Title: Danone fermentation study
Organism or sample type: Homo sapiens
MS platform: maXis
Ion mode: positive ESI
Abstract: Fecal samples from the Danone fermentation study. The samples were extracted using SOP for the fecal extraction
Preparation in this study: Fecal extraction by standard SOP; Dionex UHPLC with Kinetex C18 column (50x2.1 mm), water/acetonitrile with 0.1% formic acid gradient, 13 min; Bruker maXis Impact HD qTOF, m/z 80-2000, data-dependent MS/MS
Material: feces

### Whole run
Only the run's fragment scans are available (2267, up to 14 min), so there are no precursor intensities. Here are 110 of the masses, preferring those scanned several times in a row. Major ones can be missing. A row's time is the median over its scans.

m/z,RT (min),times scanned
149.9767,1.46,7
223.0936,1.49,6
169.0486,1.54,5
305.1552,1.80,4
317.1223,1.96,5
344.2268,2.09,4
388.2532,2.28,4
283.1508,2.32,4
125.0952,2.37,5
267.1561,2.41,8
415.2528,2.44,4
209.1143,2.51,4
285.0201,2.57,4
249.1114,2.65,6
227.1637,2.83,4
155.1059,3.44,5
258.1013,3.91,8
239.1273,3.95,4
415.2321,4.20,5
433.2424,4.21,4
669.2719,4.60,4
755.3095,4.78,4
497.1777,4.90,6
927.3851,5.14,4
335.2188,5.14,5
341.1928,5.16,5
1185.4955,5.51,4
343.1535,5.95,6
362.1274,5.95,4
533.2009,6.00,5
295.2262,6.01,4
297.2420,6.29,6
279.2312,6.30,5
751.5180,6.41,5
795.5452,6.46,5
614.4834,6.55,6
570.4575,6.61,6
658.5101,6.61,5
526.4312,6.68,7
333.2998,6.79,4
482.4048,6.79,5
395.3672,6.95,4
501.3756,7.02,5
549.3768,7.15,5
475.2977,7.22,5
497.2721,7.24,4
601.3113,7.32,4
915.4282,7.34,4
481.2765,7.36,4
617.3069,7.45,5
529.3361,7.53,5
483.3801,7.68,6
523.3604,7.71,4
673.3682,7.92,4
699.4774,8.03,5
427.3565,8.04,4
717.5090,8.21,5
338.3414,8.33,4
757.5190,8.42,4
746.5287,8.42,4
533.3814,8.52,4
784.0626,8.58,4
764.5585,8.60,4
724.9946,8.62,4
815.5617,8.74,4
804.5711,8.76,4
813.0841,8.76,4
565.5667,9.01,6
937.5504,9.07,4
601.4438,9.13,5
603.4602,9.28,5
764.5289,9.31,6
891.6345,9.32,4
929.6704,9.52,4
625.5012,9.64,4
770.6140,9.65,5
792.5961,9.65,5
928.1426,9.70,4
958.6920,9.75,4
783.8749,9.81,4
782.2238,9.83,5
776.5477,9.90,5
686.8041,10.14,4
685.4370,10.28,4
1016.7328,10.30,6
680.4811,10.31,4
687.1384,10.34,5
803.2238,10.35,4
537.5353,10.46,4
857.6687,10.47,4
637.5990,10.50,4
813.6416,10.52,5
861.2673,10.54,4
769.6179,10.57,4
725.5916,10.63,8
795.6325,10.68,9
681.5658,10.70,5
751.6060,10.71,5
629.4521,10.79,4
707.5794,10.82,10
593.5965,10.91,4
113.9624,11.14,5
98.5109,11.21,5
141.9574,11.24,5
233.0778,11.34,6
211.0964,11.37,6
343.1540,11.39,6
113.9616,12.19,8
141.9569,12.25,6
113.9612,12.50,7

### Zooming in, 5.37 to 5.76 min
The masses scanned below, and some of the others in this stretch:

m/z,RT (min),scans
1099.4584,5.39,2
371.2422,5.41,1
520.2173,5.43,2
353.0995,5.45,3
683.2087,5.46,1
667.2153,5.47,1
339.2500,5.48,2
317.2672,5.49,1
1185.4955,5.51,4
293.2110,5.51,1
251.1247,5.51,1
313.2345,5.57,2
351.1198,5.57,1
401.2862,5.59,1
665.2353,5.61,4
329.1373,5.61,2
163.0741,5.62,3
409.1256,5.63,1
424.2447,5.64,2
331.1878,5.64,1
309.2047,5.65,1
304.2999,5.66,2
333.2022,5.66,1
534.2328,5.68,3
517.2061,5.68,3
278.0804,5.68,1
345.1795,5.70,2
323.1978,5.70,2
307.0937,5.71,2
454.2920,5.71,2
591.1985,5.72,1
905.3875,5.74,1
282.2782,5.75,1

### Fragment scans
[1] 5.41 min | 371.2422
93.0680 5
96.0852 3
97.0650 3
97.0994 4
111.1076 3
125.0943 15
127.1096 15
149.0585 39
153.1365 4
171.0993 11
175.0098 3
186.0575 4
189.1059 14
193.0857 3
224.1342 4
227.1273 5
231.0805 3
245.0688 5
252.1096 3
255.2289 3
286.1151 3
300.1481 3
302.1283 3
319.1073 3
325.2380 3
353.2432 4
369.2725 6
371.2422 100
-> Best ion formula, uncertain: C20H35O6+. A better scan would help confirm this.

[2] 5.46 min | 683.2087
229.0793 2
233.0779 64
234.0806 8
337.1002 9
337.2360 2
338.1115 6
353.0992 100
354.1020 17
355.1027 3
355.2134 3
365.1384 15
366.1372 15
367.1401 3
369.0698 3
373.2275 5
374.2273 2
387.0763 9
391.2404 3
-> Best ion formula, uncertain: C36H36NaO12+. A better scan would help confirm this. Estimated probability 0.81.
Annotated peaks:
- m/z 233.0779 C11H14NaO4+
- m/z 353.0992 C18H18NaO6+
- m/z 365.1384 C22H21O5+

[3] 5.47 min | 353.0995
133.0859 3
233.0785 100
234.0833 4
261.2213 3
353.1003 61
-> C18H18NaO6+; most likely C18H18O6 as [M+Na]+. No structure assigned. A better scan would help confirm this. Estimated probability 0.91.
Annotated peaks:
- m/z 233.0785 C11H14NaO4+
- m/z 353.1003 C18H18NaO6+ (precursor)
Chance of each structure for C18H18O6 [M+Na]+:
- 4-(2-hydroxybenzoyl)oxybutyl 2-hydroxybenzoate, O=C(OCCCCOC(=O)c1ccccc1O)c1ccccc1O (in silico), p=0.14
- 3-(2-hydroxybenzoyl)oxybutyl 2-hydroxybenzoate, CC(CCOC(=O)c1ccccc1O)OC(=O)c1ccccc1O, p=0.05
- other, p=0.81

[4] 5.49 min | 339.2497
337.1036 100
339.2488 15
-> Best ion formula, uncertain: C18H36NaO4+. A better scan would help confirm this. Much of the strong signal is not assigned to this ion.

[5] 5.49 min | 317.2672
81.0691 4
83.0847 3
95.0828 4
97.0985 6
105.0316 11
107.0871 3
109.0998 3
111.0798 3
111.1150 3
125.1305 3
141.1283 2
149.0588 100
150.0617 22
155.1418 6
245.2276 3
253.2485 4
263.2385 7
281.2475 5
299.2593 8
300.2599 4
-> The ion is C18H37O4+. A better scan would help confirm this.

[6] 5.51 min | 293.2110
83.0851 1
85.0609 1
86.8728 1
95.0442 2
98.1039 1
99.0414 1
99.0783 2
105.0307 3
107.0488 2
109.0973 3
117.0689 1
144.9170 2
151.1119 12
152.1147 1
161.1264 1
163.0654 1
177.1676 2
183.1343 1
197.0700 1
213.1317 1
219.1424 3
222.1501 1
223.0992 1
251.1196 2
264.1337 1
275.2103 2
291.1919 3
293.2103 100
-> Best ion formula, uncertain: C18H29O3+.

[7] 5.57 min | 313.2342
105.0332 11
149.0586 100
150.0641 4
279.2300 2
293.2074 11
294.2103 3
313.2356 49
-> Best ion formula, uncertain: C16H34NaO4+. Another ion of the same compound would help confirm this.

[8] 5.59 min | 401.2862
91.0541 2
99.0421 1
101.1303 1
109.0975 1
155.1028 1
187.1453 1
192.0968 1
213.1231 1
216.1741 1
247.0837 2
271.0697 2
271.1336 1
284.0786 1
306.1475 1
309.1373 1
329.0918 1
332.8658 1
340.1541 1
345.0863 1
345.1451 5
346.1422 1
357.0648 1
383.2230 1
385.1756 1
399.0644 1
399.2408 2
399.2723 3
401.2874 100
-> Best ion formula, uncertain: C20H42NaO6+. Another ion of the same compound would help confirm this.

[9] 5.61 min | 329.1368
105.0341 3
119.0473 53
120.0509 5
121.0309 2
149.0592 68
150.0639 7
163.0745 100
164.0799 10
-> C19H21O5+; most likely C19H20O5 as [M+H]+. No structure assigned. A better scan would help confirm this. Estimated probability 0.71.
Annotated peaks:
- m/z 149.0592 C9H9O2+
- m/z 163.0745 C10H11O2+

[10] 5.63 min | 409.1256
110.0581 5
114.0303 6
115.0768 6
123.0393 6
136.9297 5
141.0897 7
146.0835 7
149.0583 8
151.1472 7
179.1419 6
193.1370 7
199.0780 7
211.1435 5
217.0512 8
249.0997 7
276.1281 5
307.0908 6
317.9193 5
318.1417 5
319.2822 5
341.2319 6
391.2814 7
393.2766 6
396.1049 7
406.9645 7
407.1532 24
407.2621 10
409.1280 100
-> Best ion formula, uncertain: C21H22NaO7+. A better scan would help confirm this.

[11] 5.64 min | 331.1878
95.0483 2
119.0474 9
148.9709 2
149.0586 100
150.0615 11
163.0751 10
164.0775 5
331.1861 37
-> Best ion formula, uncertain: C18H28NaO4+. A better scan would help confirm this. Estimated probability 0.81.
Annotated peaks:
- m/z 119.0474 C6H8NaO+
- m/z 149.0586 C9H9O2+
- m/z 163.0751 C10H11O2+
- m/z 331.1861 C18H28NaO4+ (precursor)

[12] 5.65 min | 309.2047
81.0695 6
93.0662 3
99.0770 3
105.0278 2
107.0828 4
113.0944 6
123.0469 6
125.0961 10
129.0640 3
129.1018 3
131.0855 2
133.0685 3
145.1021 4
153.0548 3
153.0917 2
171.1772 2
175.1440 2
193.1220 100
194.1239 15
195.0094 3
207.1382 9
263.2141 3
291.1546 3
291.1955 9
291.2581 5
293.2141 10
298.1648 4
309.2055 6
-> The ion is C18H29O4+. A better scan would help confirm this. Estimated probability 0.94.
Annotated peaks:
- m/z 81.0695 C6H9+
- m/z 125.0961 C8H13O+
- m/z 193.1220 C12H17O2+
- m/z 207.1382 C13H19O2+
- m/z 291.1955 C18H27O3+
- m/z 309.2055 C18H29O4+ (precursor)

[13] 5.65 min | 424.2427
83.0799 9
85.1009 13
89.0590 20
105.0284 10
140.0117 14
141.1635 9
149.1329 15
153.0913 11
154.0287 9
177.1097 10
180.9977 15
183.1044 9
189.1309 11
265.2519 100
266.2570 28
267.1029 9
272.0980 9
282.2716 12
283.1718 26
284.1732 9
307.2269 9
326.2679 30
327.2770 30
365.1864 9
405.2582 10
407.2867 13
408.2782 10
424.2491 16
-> Small ions: 149.1329 C11H17+, 141.1635 C10H21+, 89.0590 C4H9O2+, 85.1009 C6H13+. Possible markers: 89.0590 (polyethylene glycol unit). Formula: undetermined. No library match.

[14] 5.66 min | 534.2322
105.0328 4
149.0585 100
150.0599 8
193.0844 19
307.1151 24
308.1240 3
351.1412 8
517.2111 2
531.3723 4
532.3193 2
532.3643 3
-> Best ion formula, uncertain: C27H36NO10+. Another ion of the same compound would help confirm this. Estimated probability 0.81.
Annotated peaks:
- m/z 149.0585 C9H9O2+

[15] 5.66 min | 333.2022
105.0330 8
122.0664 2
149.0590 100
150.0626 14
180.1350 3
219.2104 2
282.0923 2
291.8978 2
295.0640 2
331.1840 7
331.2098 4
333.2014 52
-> Best ion formula, uncertain: C18H30NaO4+. Another ion of the same compound would help confirm this. Estimated probability 0.62.
Annotated peaks:
- m/z 105.0330 C7H5O+
- m/z 149.0590 C9H9O2+
- m/z 333.2014 C18H30NaO4+ (precursor)

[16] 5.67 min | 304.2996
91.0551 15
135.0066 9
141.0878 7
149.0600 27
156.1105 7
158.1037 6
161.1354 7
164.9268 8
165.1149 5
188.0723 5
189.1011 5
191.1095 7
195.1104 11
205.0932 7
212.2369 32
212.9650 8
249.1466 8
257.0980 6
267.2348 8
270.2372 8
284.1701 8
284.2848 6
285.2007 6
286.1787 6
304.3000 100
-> The ion is C21H38N+.

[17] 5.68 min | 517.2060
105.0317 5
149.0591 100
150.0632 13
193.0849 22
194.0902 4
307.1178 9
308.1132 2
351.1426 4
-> Best ion formula, uncertain: C27H33O10+. Estimated probability 0.90.
Annotated peaks:
- m/z 149.0591 C9H9O2+
- m/z 193.0849 C11H13O3+
- m/z 307.1178 C16H19O6+
- m/z 351.1426 C18H23O7+
Chance of each structure for C27H32O10 [M+H]+:
- O=C(CCCC(=O)OCCOCCOC(=O)c1ccccc1)OCCOCCOC(=O)c1ccccc1 (in silico), p=0.15
- CC(C)(C(=O)OCCOCCOC(=O)c1ccccc1)C(=O)OCCOCCOC(=O)c1ccccc1 (in silico), p=0.03
- other, p=0.82

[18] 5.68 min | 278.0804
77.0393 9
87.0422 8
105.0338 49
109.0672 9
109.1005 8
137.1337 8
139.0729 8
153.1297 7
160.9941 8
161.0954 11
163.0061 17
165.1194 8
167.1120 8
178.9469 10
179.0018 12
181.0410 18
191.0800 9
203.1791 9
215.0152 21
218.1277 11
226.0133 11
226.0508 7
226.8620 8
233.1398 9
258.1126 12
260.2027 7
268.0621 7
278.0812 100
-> Small ions: 77.0393 C6H5+. Formula: undetermined. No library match.

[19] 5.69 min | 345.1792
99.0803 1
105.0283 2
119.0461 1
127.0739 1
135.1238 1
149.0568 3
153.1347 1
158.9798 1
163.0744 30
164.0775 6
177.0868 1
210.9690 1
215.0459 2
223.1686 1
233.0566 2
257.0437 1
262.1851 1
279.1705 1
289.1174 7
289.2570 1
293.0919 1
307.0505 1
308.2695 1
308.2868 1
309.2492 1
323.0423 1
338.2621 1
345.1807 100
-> The ion is C19H25N2O4+. A better scan would help confirm this. Estimated probability 0.93.
Annotated peaks:
- m/z 99.0803 C6H11O+
- m/z 163.0744 C10H11O2+
- m/z 215.0459 C11H7N2O3+
- m/z 233.0566 C11H9N2O4+
- m/z 289.1174 C15H17N2O4+
- m/z 345.1807 C19H25N2O4+ (precursor)

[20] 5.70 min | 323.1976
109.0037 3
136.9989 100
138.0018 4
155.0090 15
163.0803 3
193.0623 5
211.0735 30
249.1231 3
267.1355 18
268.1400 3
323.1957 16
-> Neutral losses: C4H8 to 267.1355. Candidate ion formulas, none certain: C15H32O5P+ 0.48; C17H27N2O4+ 0.09. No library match.

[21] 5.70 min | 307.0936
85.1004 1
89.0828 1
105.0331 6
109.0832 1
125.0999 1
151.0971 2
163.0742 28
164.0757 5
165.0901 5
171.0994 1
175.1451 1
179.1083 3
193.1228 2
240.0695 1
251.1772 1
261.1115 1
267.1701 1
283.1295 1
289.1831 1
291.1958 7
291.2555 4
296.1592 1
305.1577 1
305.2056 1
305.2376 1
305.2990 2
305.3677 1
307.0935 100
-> Best ion formula, uncertain: C17H16NaO4+. Estimated probability 0.69.
Annotated peaks:
- m/z 105.0331 C7H5O+
- m/z 163.0742 C10H11O2+
- m/z 165.0901 C10H13O2+
- m/z 307.0935 C17H16NaO4+ (precursor)
Chance of each structure for C17H16O4 [M+Na]+:
- CC(COC(=O)c1ccccc1)OC(=O)c1ccccc1, p=0.32
- 3-benzoyloxypropyl benzoate, O=C(OCCCOC(=O)c1ccccc1)c1ccccc1, p=0.07
- other, p=0.61

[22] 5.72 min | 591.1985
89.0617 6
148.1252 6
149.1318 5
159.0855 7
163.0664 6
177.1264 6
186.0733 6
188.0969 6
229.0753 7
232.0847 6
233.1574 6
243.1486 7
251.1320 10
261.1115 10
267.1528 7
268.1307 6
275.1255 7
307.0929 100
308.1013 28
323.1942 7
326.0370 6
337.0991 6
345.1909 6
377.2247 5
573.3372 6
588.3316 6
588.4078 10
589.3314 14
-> The ion is C34H32NaO8+. A better scan would help confirm this. Estimated probability 0.97.
Annotated peaks:
- m/z 149.1318 C11H17+
- m/z 177.1264 C12H17O+
- m/z 261.1115 C15H17O4+
- m/z 275.1255 C14H20NaO4+
- m/z 307.0929 C17H16NaO4+
- m/z 308.1013 C17H17NaO4+•

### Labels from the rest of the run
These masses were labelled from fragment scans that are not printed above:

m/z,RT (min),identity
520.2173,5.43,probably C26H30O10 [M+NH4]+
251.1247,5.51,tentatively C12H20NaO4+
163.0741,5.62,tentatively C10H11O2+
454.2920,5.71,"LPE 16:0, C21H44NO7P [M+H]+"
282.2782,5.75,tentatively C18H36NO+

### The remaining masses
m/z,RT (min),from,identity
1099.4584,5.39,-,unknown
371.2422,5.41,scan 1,tentatively C20H35O6+
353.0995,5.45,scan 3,probably C18H18O6 [M+Na]+
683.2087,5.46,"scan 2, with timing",probably [2M+Na]+ of the molecule that gives 353.0995 (C18H18O6)
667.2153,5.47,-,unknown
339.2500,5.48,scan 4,tentatively C18H36NaO4+ (the spectrum may be mixed)
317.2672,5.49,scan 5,probably C18H37O4+
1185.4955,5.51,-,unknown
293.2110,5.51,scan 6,tentatively C18H29O3+
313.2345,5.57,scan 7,tentatively C16H34NaO4+
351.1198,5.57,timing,probably [M+Na]+ of the molecule that gives 329.1373 (C19H20O5)
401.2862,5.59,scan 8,tentatively C20H42NaO6+
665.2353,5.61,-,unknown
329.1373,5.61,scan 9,probably C19H20O5 [M+H]+
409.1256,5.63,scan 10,tentatively C21H22NaO7+
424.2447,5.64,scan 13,unknown
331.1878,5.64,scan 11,tentatively C18H28NaO4+
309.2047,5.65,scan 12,probably C18H29O4+
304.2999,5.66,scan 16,probably C21H38N+
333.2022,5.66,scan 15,tentatively C18H30NaO4+
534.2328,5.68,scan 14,tentatively C27H36NO10+
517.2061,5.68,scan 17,tentatively C27H33O10+
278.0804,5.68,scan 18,unknown
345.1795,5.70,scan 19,probably C19H25N2O4+
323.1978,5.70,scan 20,unknown
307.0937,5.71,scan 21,tentatively C17H16NaO4+
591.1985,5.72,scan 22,probably C34H32NaO8+
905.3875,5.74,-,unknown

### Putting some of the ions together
- At 5.45 min, 2 masses probably come from one molecule, C18H18O6: 353.0995 [M+Na]+ and 683.2087 [2M+Na]+.
- At 5.61 min, 2 masses probably come from one molecule, C19H20O5: 329.1373 [M+H]+ and 351.1198 [M+Na]+.